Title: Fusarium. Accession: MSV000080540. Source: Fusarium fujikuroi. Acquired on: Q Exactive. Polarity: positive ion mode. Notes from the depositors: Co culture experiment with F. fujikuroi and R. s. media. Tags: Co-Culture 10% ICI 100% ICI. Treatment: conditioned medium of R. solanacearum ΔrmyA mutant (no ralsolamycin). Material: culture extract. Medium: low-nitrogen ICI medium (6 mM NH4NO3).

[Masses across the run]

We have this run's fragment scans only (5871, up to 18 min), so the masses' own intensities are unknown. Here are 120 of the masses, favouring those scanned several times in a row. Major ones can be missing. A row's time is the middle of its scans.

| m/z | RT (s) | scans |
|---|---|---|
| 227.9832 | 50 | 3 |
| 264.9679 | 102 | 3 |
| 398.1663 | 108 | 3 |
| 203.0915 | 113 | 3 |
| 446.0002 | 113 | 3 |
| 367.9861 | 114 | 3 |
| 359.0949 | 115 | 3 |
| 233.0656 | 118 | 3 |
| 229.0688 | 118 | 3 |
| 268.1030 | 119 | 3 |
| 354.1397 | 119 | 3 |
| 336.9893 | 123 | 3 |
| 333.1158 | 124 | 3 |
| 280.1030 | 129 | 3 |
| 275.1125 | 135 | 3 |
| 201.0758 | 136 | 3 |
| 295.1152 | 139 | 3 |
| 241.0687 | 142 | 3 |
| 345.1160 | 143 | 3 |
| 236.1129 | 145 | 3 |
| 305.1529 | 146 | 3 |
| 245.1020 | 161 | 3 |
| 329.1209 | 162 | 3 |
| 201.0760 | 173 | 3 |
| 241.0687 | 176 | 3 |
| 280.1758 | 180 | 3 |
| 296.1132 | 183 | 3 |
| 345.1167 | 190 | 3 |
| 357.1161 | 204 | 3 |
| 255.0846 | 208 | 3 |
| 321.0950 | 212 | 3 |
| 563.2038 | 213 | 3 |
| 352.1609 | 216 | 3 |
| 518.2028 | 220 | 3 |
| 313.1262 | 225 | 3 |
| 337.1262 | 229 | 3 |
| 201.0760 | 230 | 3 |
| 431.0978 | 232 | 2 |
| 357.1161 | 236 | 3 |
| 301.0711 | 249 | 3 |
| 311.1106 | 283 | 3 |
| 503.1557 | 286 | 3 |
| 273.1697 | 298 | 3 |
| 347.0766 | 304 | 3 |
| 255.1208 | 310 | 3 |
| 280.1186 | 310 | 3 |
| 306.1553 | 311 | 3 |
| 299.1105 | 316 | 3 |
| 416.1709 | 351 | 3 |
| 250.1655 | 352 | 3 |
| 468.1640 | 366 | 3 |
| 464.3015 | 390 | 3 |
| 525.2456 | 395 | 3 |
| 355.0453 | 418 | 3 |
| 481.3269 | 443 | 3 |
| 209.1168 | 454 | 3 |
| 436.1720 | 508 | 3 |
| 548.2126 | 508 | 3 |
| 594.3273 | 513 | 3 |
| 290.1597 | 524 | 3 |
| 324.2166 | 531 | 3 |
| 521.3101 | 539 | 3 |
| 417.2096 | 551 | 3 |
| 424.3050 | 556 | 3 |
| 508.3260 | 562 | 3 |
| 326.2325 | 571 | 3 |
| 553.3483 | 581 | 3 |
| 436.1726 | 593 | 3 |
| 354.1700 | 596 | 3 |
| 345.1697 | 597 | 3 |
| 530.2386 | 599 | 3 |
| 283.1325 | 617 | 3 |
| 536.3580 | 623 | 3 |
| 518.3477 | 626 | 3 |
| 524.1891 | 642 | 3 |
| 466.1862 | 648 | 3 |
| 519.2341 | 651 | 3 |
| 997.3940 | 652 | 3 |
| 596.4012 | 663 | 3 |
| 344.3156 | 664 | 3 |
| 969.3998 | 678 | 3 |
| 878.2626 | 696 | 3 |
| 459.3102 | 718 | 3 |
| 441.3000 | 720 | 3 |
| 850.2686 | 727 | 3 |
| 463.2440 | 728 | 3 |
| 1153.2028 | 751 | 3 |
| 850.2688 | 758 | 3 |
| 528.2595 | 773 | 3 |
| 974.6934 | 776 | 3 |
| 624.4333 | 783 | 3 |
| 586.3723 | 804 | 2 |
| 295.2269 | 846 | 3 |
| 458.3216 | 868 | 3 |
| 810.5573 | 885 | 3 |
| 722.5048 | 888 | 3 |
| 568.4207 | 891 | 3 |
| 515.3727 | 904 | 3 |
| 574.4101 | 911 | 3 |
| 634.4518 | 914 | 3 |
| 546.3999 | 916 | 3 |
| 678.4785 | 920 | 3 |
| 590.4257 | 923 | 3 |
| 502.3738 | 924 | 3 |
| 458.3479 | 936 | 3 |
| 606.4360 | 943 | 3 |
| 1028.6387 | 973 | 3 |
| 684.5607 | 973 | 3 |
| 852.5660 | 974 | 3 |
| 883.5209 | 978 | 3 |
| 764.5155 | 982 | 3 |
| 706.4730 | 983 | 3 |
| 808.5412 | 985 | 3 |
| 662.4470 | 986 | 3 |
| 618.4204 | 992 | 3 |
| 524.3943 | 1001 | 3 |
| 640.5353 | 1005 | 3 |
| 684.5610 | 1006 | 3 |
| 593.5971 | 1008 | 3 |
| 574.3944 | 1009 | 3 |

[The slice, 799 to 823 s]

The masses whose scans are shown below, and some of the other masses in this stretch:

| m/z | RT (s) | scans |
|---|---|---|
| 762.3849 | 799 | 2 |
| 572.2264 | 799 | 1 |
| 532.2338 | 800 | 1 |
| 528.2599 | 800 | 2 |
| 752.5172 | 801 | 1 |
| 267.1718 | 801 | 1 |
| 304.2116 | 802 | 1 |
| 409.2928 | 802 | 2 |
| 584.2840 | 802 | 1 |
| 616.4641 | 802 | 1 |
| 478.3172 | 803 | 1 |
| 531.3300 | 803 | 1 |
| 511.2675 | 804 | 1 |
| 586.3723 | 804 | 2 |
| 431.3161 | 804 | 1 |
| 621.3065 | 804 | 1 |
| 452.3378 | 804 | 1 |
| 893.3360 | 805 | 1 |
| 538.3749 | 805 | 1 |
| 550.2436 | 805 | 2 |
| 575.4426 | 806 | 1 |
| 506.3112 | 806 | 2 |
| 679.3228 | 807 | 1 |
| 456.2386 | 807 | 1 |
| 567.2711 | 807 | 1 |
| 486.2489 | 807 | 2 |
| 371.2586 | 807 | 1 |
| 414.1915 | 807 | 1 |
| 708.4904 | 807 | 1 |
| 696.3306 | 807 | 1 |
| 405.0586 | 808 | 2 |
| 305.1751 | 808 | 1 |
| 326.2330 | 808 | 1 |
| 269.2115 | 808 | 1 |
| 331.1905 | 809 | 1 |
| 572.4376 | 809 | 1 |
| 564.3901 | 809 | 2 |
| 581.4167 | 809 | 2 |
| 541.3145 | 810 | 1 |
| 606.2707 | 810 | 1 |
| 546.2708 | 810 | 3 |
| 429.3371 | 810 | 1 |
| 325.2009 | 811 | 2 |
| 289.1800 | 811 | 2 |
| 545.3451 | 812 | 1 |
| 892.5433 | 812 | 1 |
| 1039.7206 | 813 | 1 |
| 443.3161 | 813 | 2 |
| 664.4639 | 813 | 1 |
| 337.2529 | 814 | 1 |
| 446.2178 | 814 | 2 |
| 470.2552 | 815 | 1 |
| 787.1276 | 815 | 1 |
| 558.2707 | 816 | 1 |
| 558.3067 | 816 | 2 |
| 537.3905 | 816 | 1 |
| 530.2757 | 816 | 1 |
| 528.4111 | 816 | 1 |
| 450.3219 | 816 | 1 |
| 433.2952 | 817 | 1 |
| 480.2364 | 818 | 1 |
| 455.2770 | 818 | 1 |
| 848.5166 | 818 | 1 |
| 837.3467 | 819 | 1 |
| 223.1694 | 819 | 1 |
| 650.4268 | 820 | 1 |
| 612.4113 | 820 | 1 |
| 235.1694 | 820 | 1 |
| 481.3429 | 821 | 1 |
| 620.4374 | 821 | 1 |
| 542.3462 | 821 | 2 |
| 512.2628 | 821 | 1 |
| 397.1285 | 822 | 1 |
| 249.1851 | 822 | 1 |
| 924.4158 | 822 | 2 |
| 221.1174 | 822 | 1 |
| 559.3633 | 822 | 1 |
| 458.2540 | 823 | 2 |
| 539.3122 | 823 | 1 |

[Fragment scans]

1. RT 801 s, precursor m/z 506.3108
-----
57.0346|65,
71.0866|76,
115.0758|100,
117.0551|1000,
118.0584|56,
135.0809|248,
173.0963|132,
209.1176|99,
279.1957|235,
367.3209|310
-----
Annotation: Likely formula C28H40O7 ([M+NH4]+, ion C28H44NO7+). Confidence 0.97.
Peak assignments: 57.0346 = C3H5O+ | 71.0866 = C5H11+ | 115.0758 = C6H11O2+ | 117.0551 = C5H9O3+ | 135.0809 = C9H11O+ | 173.0963 = C12H13O+ | 209.1176 = C12H17O3+ | 279.1957 = C17H27O3+

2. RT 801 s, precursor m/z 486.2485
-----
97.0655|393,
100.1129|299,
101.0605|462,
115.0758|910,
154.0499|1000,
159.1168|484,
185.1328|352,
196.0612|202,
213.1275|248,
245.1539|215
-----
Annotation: Likely formula C27H35NO7 ([M+H]+, ion C27H36NO7+). Confidence 0.78.
Peak assignments: 97.0655 = C6H9O+ | 100.1129 = C6H14N+ | 101.0605 = C5H9O2+ | 115.0758 = C6H11O2+ | 154.0499 = C7H8NO3+ | 159.1168 = C12H15+ | 185.1328 = C14H17+ | 196.0612 = C9H10NO4+ | 213.1275 = C15H17O+ | 245.1539 = C16H21O2+

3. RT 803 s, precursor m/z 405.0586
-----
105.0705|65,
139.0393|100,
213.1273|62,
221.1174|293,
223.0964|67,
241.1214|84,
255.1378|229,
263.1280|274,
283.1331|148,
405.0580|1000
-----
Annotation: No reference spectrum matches. No formula scored well. Small ions: 139.0393 C7H7O3+, 105.0705 C8H9+.

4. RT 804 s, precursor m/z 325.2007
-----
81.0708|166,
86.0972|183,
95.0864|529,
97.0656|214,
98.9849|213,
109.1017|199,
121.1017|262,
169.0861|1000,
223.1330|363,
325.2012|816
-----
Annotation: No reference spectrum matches. No formula scored well. Small ions: 121.1017 C9H13+, 109.1017 C8H13+, 97.0656 C6H9O+, 95.0864 C7H11+, 86.0972 C5H12N+, 81.0708 C6H9+.

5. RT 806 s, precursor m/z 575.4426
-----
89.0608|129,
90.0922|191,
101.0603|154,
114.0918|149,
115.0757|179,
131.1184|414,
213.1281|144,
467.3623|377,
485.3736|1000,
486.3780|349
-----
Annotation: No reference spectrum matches. Formula candidates: C34H59N2O5+, score 0.83. Top candidate: [M+H]+ of C34H58N2O5. If C34H59N2O5+: peaks explained: 485.3736 C30H49N2O3+, 213.1281 C15H17O+, 131.1184 C6H15N2O+, 115.0757 C6H11O2+, 114.0918 C6H12NO+, 101.0603 C5H9O2+, 90.0922 C4H12NO+.

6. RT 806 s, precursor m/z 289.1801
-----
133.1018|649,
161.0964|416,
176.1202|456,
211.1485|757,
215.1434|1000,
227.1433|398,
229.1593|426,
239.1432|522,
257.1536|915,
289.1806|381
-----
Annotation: The ion is C18H25O3+. Confidence 1.00.
Peak assignments: 133.1018 = C10H13+ | 161.0964 = C11H13O+ | 176.1202 = C12H16O+• | 211.1485 = C16H19+ | 215.1434 = C15H19O+ | 227.1433 = C16H19O+ | 229.1593 = C16H21O+ | 239.1432 = C17H19O+ | 257.1536 = C17H21O2+ | 289.1806 = precursor

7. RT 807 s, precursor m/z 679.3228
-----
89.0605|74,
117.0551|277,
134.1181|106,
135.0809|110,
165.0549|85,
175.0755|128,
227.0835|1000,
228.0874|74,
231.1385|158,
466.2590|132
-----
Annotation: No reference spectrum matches. No formula scored well. Small ions: 135.0809 C9H11O+, 134.1181 C6H16NO2+, 117.0551 C5H9O3+, 89.0605 C4H9O2+.

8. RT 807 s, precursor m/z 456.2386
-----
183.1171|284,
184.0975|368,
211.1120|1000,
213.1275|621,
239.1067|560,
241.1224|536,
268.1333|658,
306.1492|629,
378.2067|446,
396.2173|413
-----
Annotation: Best ion formula, uncertain: C26H34NO6+. Confidence 0.77.
Chance of each structure for C26H33NO6 [M+H]+: Erythroskyrin, CC1CC2OC(C=CC=CC=CC=CC=CC(O)=C3C(=O)C(C(C)C)N(C)C3=O)C(O)C2O1 18% | CCC12C=C(C)C3C(C)C(C4CCC(O)C(C)O4)C4=CC(=O)C=C(O1)C43NC(=O)C(C)=C2O 4% | other 78%
Peak assignments: 183.1171 = C14H15+ | 184.0975 = C9H14NO3+ | 211.1120 = C15H15O+ | 213.1275 = C15H17O+ | 239.1067 = C16H15O2+ | 241.1224 = C16H17O2+ | 268.1333 = C17H18NO2+ | 306.1492 = C20H20NO2+ | 378.2067 = C24H28NO3+ | 396.2173 = C24H30NO4+

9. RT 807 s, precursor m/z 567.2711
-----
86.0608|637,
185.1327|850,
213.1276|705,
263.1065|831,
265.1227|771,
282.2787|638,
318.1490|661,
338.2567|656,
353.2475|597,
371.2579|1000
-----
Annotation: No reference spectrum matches. No formula scored well. Small ions: 86.0608 C4H8NO+.

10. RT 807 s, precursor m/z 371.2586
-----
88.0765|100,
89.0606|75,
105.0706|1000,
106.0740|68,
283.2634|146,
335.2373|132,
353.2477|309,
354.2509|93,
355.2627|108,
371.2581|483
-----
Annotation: The ion is C24H35O3+. Confidence 0.99.
Peak assignments: 105.0706 = C8H9+ | 335.2373 = C24H31O+ | 353.2477 = C24H33O2+ | 371.2581 = precursor

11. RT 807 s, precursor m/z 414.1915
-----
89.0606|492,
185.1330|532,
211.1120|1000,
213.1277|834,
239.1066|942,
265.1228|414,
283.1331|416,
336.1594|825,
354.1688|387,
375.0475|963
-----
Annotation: Likely formula C23H27NO6 ([M+H]+, ion C23H28NO6+). Confidence 0.94.
Peak assignments: 185.1330 = C14H17+ | 211.1120 = C15H15O+ | 213.1277 = C15H17O+ | 239.1066 = C16H15O2+ | 265.1228 = C18H17O2+ | 283.1331 = C18H19O3+ | 336.1594 = C21H22NO3+

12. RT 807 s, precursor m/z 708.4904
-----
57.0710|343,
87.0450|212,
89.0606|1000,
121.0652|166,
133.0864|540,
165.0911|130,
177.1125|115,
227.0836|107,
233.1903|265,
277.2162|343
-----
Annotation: Likely Octoxynol-11, CC(C)(C)CC(C)(C)c1ccc(OCCOCCOCCOCCOCCOCCOCCOCCOCCOCCOCCO)cc1 (C36H66O12, [M+NH4]+). Confidence 0.75. Class: Benzene and substituted derivatives.
Chance of each structure for C36H66O12 [M+NH4]+: Octoxynol-11, CC(C)(C)CC(C)(C)c1ccc(OCCOCCOCCOCCOCCOCCOCCOCCOCCOCCOCCO)cc1 75% | CCCCCCCCc1ccc(OCCOCCOCCOCCOCCOCCOCCOCCOCCOCCOCCO)cc1 3% | other 22%
Peak assignments: 57.0710 = C4H9+ (*C(C)(C)C) | 87.0450 = C4H7O2+ | 89.0606 = C4H9O2+ (*CCOCCO) | 121.0652 = C8H9O+ | 133.0864 = C6H13O3+ (*CCOCCOCCO) | 165.0911 = C10H13O2+ | 177.1125 = C8H17O4+ (*CCOCCOCCOCCO) | 233.1903 = C16H25O+ (*CCOc1ccc(C(C)(C)CC(C)(C)C)cc1) | 277.2162 = C18H29O2+ (*CCOCCOc1ccc(C(C)(C)CC(C)(C)C)cc1)

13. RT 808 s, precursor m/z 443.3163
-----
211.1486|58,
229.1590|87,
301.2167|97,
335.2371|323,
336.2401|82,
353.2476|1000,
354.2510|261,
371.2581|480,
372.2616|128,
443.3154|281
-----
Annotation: Level 3: related to the [M+H-2H2O]+ ion of 3alpha,6beta,7beta,12alpha-Tetrahydroxy-5beta-cholan-24-oic Acid, CC(CCC(=O)O)C1CCC2C3C(O)C(O)C4CC(O)CCC4(C)C3CC(O)C12C, with +C4H6 (+54.0470 Da). Ion formula C28H43O4+. The link is tentative.
Peak assignments: 211.1486 = C16H19+ | 229.1590 = C16H21O+ | 301.2167 = C20H29O2+ | 353.2476 = C24H33O2+ | 371.2581 = C24H35O3+ | 443.3154 = precursor

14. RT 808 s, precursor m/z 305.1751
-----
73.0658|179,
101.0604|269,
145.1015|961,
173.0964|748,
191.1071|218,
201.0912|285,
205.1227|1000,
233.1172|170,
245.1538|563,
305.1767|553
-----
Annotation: The ion is C18H25O4+. Confidence 0.98.
Peak assignments: 73.0658 = C4H9O+ | 101.0604 = C5H9O2+ | 145.1015 = C11H13+ | 173.0964 = C12H13O+ | 191.1071 = C12H15O2+ | 201.0912 = C13H13O2+ | 205.1227 = C13H17O2+ | 233.1172 = C14H17O3+ | 245.1538 = C16H21O2+ | 305.1767 = precursor

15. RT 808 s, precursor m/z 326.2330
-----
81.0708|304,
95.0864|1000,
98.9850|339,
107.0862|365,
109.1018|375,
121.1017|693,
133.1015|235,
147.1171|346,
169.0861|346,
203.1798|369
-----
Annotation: The ion is C18H32NO4+. Confidence 1.00.
Peak assignments: 81.0708 = C6H9+ | 95.0864 = C7H11+ | 107.0862 = C8H11+ | 109.1018 = C8H13+ | 121.1017 = C9H13+ | 133.1015 = C10H13+ | 147.1171 = C11H15+ | 169.0861 = C9H13O3+ | 203.1798 = C15H23+

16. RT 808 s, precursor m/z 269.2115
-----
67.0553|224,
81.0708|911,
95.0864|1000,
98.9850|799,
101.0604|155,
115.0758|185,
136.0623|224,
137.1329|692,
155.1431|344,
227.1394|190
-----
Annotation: The ion is C16H29O3+. Confidence 0.99.
Peak assignments: 67.0553 = C5H7+ | 81.0708 = C6H9+ | 95.0864 = C7H11+ | 101.0604 = C5H9O2+ | 115.0758 = C6H11O2+ | 137.1329 = C10H17+ | 155.1431 = C10H19O+

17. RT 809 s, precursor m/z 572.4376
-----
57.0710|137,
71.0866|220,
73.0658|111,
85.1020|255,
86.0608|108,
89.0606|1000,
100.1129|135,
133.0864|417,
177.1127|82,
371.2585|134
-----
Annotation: Likely formula C28H58O10 ([M+NH4]+, ion C28H62NO10+). Confidence 0.94.
Chance of each structure for C28H58O10 [M+NH4]+: CCCCCCCCCCOCCOCCOCCOCCOCCOCCOCCOCCOCCO 53% | CC(C)CCCCCCCOCCOCCOCCOCCOCCOCCOCCOCCOCCO 4% | other 43%
Peak assignments: 57.0710 = C4H9+ | 71.0866 = C5H11+ | 73.0658 = C4H9O+ | 85.1020 = C6H13+ | 89.0606 = C4H9O2+ | 133.0864 = C6H13O3+ | 177.1127 = C8H17O4+

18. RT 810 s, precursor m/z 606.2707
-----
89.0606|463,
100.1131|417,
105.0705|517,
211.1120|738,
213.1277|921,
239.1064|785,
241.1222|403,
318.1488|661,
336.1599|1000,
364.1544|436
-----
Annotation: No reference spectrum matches. No formula scored well. Small ions: 105.0705 C8H9+, 100.1131 C6H14N+, 89.0606 C4H9O2+.

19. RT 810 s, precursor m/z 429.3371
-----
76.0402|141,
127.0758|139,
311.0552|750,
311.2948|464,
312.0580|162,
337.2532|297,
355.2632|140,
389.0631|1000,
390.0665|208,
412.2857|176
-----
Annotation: Best ion formula, uncertain: C28H45O3+. A better scan would help confirm this. Much of the strong signal is not assigned to this ion.

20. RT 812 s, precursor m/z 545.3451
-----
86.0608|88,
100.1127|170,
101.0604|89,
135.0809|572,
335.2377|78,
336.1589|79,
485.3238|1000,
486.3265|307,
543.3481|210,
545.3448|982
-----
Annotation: Likely formula C30H50O7 ([M+Na]+, ion C30H50NaO7+). Confidence 0.91. Class: Steroids and steroid derivatives.
Peak assignments: 101.0604 = C5H9O2+ | 135.0809 = C9H11O+ | 485.3238 = C28H46NaO5+ | 545.3448 = precursor

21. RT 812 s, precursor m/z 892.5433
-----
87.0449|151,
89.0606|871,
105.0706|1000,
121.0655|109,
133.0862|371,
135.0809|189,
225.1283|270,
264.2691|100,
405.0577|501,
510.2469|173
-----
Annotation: Likely formula C48H74O14 ([M+NH4]+, ion C48H78NO14+). Confidence 0.90. Class: Benzene and substituted derivatives.
Peak assignments: 87.0449 = C4H7O2+ | 105.0706 = C8H9+ | 121.0655 = C8H9O+ | 135.0809 = C9H11O+ | 225.1283 = C16H17O+ | 264.2691 = C18H34N+ | 510.2469 = C26H38O10+•

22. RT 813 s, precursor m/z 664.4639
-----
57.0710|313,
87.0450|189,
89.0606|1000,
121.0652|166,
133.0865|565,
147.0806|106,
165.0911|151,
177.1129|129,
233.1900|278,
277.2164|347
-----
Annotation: The ion is C34H66NO11+. Confidence 0.99. Class: Benzene and substituted derivatives.
Peak assignments: 57.0710 = C4H9+ | 87.0450 = C4H7O2+ | 89.0606 = C4H9O2+ | 121.0652 = C8H9O+ | 133.0865 = C6H13O3+ | 147.0806 = C10H11O+ | 165.0911 = C10H13O2+ | 177.1129 = C8H17O4+ | 233.1900 = C16H25O+ | 277.2164 = C18H29O2+

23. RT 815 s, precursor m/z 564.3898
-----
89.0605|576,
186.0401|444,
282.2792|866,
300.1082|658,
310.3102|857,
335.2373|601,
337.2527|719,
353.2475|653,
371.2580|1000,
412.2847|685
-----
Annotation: Best ion formula, uncertain: C32H54NO7+. Confidence 0.73.
Chance of each structure for C32H53NO7 [M+H]+: CCC(C)C(=O)OC1CCC2(C)C(C1)CC(O)C1C2CC(O)C2(C)C(C(C)CCC(=O)NCCC(=O)O)CCC12 14% | CCC(C)(C)C(=O)OC1CCC2(C)C(C1)CC(O)C1C2CC(O)C2(C)C(C(C)CCC(=O)NCC(=O)O)CCC12 6% | other 80%
Peak assignments: 186.0401 = C7H8NO5+ | 282.2792 = C18H36NO+ | 300.1082 = C13H18NO7+ | 310.3102 = C20H40NO+ | 371.2580 = C24H35O3+ | 412.2847 = C23H40O6+•

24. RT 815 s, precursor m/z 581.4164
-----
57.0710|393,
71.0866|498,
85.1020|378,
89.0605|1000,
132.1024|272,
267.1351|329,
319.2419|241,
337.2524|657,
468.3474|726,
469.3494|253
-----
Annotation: Likely formula C32H53NO7 ([M+NH4]+, ion C32H57N2O7+). Confidence 0.76. Class: Steroids and steroid derivatives.
Peak assignments: 57.0710 = C4H9+ | 71.0866 = C5H11+ | 85.1020 = C6H13+ | 132.1024 = C6H14NO2+ | 267.1351 = C13H19N2O4+ | 319.2419 = C24H31+ | 468.3474 = C30H46NO3+

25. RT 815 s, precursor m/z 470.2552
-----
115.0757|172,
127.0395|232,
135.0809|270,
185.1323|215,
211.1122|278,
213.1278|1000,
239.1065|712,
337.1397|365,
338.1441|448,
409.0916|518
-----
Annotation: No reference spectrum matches. No formula scored well. Small ions: 135.0809 C9H11O+, 127.0395 C6H7O3+, 115.0757 C6H11O2+.

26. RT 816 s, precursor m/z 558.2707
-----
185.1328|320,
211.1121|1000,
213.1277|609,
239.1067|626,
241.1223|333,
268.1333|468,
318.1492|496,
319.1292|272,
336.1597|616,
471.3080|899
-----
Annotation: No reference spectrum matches. No formula scored well.

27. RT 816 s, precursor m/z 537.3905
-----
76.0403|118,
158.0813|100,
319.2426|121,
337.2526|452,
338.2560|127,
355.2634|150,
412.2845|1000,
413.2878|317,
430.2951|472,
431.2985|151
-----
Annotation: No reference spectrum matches. No formula scored well. Small ions: 76.0403 C2H6NO2+.

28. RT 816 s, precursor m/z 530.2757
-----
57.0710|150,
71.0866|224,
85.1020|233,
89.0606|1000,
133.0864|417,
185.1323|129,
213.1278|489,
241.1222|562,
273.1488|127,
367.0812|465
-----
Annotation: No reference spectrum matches. No formula scored well. Small ions: 133.0864 C6H13O3+, 89.0606 C4H9O2+, 85.1020 C6H13+.

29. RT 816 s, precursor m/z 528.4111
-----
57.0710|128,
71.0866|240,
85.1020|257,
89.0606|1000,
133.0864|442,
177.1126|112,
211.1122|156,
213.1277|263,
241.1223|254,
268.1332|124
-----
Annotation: Tentatively CCCCCCCCCCOCCOCCOCCOCCOCCOCCOCCOCCO or a related isomer (C26H54O9, [M+NH4]+). Confidence 0.68.
Peak assignments: 57.0710 = C4H9+ | 71.0866 = C5H11+ | 85.1020 = C6H13+ | 89.0606 = C4H9O2+ | 133.0864 = C6H13O3+ | 177.1126 = C8H17O4+ | 211.1122 = C15H15O+ | 213.1277 = C15H17O+

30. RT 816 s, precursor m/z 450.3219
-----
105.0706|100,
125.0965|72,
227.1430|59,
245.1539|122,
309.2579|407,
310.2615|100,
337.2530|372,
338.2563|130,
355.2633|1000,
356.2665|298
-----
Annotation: Tentatively CC(=O)OC1CCC2(C)C(CCC3C2CC(=O)C2(C)C(C(C)CCC(=O)O)CCC32)C1 (C26H40O5, [M+NH4]+). Confidence 0.54. Class: Steroids and steroid derivatives.
Chance of each structure for C26H40O5 [M+NH4]+: CC(=O)OC1CCC2(C)C(CCC3C2CC(=O)C2(C)C(C(C)CCC(=O)O)CCC32)C1 54% | CC(=O)OC1CCC2(C)C(CC(=O)C3C2CCC2(C)C(C(C)CCC(=O)O)CCC32)C1 3% | other 43%
Peak assignments: 105.0706 = C8H9+ | 125.0965 = C8H13O+ | 227.1430 = C16H19O+ | 245.1539 = C16H21O2+ | 309.2579 = C23H33+ | 337.2530 = C24H33O+ | 355.2633 = C24H35O2+

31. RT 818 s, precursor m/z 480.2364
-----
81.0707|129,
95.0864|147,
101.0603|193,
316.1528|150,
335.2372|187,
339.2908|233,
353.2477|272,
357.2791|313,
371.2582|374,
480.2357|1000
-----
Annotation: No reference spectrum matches. No formula scored well. Small ions: 101.0603 C5H9O2+, 95.0864 C7H11+, 81.0707 C6H9+.

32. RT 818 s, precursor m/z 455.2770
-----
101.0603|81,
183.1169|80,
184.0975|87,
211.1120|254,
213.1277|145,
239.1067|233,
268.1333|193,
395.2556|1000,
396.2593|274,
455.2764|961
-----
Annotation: Appears at about the same time as scan 30, and the two masses fit one molecule, C26H40O5, as [M+NH4]+ there and [M+Na]+ here. That would make the ion C26H40NaO5+.
Peak assignments: 101.0603 = C5H9O2+ | 183.1169 = C14H15+ | 211.1120 = C15H15O+ | 213.1277 = C15H17O+ | 239.1067 = C16H15O2+ | 395.2556 = C24H36NaO3+ | 455.2764 = precursor

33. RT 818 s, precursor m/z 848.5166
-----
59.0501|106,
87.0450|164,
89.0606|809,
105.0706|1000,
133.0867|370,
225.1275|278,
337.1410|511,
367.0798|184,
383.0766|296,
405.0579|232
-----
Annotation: Best ion formula, uncertain: C46H74NO13+. Confidence 0.84.
Chance of each structure for C46H70O13 [M+NH4]+: CC(OCCOCCOCCOCCOCCOCCOCCOCCOCCOCCOCCOCCOc1ccc(C(C)c2ccccc2)cc1)c1ccccc1 (in silico) 11% | other 89%
Peak assignments: 59.0501 = C3H7O+ | 87.0450 = C4H7O2+ | 105.0706 = C8H9+ | 225.1275 = C16H17O+ | 383.0766 = C20H15O8+

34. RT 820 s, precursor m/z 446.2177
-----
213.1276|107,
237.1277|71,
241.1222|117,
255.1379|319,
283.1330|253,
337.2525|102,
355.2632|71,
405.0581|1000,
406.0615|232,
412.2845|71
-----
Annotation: Best ion formula, uncertain: C24H32NO7+. Much of the strong signal is not assigned to this ion.

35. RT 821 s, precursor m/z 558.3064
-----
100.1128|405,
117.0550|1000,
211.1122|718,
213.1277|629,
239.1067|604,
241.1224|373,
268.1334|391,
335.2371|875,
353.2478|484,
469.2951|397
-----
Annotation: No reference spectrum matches. Formula candidates: C31H44NO8+, score 0.79. If C31H44NO8+: fragments: 469.2951 C29H41O5+, 353.2478 C24H33O2+, 335.2371 C24H31O+, 268.1334 C17H18NO2+, 241.1224 C16H17O2+, 239.1067 C16H15O2+, 213.1277 C15H17O+, 211.1122 C15H15O+, 117.0550 C5H9O3+.

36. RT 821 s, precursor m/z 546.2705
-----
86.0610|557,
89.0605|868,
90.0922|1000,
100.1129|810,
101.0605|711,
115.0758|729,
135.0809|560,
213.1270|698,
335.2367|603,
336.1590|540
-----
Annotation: Best ion formula, uncertain: C29H40NO9+. Another ion of the same compound would help confirm this. Confidence 0.78.
Peak assignments: 86.0610 = C4H8NO+ | 89.0605 = C4H9O2+ | 90.0922 = C4H12NO+ | 100.1129 = C6H14N+ | 101.0605 = C5H9O2+ | 115.0758 = C6H11O2+ | 135.0809 = C9H11O+ | 335.2367 = C24H31O+ | 336.1590 = C18H24O6+•

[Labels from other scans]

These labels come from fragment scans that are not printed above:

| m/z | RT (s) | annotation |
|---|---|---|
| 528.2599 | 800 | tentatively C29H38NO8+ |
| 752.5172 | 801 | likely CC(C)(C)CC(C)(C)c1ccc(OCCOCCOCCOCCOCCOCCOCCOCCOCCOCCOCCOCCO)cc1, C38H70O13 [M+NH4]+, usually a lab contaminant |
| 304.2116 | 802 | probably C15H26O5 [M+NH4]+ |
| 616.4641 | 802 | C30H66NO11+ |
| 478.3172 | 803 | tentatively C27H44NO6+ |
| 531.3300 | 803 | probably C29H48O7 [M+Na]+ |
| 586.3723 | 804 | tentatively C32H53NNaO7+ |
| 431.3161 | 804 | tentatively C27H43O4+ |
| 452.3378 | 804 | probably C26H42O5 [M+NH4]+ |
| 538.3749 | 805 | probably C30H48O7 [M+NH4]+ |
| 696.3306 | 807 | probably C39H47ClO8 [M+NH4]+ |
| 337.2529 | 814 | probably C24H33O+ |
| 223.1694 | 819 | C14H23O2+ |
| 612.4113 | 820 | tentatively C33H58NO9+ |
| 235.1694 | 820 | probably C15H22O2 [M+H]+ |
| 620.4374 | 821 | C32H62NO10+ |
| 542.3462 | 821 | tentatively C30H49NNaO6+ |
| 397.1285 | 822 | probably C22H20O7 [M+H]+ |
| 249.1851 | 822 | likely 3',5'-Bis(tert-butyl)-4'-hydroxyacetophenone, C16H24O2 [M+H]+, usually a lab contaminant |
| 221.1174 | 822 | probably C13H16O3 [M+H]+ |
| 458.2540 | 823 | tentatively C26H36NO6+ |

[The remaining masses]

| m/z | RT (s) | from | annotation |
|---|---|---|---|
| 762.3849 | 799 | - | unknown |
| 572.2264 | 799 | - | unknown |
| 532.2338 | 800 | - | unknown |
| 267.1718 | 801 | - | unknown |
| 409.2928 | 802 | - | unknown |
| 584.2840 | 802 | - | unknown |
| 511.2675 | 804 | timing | probably [M+Na]+ of the molecule that gives 506.3112 (C28H40O7) |
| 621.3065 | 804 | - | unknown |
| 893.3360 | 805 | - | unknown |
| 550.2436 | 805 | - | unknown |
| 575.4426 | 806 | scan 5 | unknown |
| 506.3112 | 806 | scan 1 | probably C28H40O7 [M+NH4]+ |
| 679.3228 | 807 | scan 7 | unknown |
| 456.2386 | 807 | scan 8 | tentatively C26H34NO6+ |
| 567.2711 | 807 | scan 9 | unknown |
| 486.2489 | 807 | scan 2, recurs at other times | probably C27H35NO7 [M+H]+ (perhaps background, or a peak's tail) |
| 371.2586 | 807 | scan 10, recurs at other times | C24H35O3+ (perhaps background, or a peak's tail) |
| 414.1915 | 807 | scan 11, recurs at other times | probably C23H27NO6 [M+H]+ (perhaps background, or a peak's tail) |
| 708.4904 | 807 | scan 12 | likely Octoxynol-11, C36H66O12 [M+NH4]+, usually a lab contaminant |
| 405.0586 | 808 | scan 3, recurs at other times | unknown (perhaps background, or a peak's tail) |
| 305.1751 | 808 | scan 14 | C18H25O4+ |
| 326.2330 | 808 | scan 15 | C18H32NO4+ |
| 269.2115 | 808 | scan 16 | C16H29O3+ |
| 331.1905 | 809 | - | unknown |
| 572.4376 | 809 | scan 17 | probably C28H58O10 [M+NH4]+ |
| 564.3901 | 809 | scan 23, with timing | probably [M+H]+ of the molecule that gives 581.4167 (C32H53NO7) |
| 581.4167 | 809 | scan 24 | probably C32H53NO7 [M+NH4]+ |
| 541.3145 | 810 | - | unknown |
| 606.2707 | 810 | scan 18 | unknown |
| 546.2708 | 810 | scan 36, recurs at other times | tentatively C29H40NO9+ (perhaps background, or a peak's tail) |
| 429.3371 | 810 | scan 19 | tentatively C28H45O3+ (the spectrum may be mixed) |
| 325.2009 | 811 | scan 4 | unknown |
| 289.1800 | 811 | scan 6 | C18H25O3+ |
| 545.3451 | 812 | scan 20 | probably C30H50O7 [M+Na]+ |
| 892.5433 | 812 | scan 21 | probably C48H74O14 [M+NH4]+ |
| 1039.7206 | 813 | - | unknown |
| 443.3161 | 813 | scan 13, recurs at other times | C28H43O4+ (perhaps background, or a peak's tail) |
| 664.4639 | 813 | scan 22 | C34H66NO11+ |
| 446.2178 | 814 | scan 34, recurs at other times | tentatively C24H32NO7+ (the spectrum may be mixed) (perhaps background, or a peak's tail) |
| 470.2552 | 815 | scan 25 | unknown |
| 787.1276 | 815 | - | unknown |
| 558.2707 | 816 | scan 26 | unknown |
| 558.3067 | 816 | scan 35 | unknown |
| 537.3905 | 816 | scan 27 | unknown |
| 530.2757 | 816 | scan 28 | unknown |
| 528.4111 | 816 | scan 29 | tentatively CCCCCCCCCCOCCOCCOCCOCCOCCOCCOCCOCCO or an isomer, C26H54O9 [M+NH4]+, usually a lab contaminant |
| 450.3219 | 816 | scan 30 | tentatively CC(=O)OC1CCC2(C)C(CCC3C2CC(=O)C2(C)C(C(C)CCC(=O)O)CCC32)C1, C26H40O5 [M+NH4]+ |
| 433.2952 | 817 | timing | probably [M+H]+ of the molecule that gives 450.3219 (C26H40O5) |
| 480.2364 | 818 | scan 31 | unknown |
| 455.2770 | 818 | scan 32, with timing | probably [M+Na]+ of the molecule that gives 450.3219 (C26H40O5) |
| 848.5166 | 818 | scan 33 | tentatively C46H74NO13+ |
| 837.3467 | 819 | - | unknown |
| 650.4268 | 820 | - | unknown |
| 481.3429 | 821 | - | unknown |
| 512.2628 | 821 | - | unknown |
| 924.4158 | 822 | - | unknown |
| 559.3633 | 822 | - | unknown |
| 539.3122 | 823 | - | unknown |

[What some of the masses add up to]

- At 806 s, 2 masses probably come from one molecule, C28H40O7: 506.3112 [M+NH4]+ and 511.2675 [M+Na]+.
- At 809 s, 2 masses probably come from one molecule, C32H53NO7: 581.4167 [M+NH4]+ and 564.3901 [M+H]+.
- At 816 s, 3 masses probably come from one molecule, tentatively CC(=O)OC1CCC2(C)C(CCC3C2CC(=O)C2(C)C(C(C)CCC(=O)O)CCC32)C1 (C26H40O5): 450.3219 [M+NH4]+, 433.2952 [M+H]+ and 455.2770 [M+Na]+.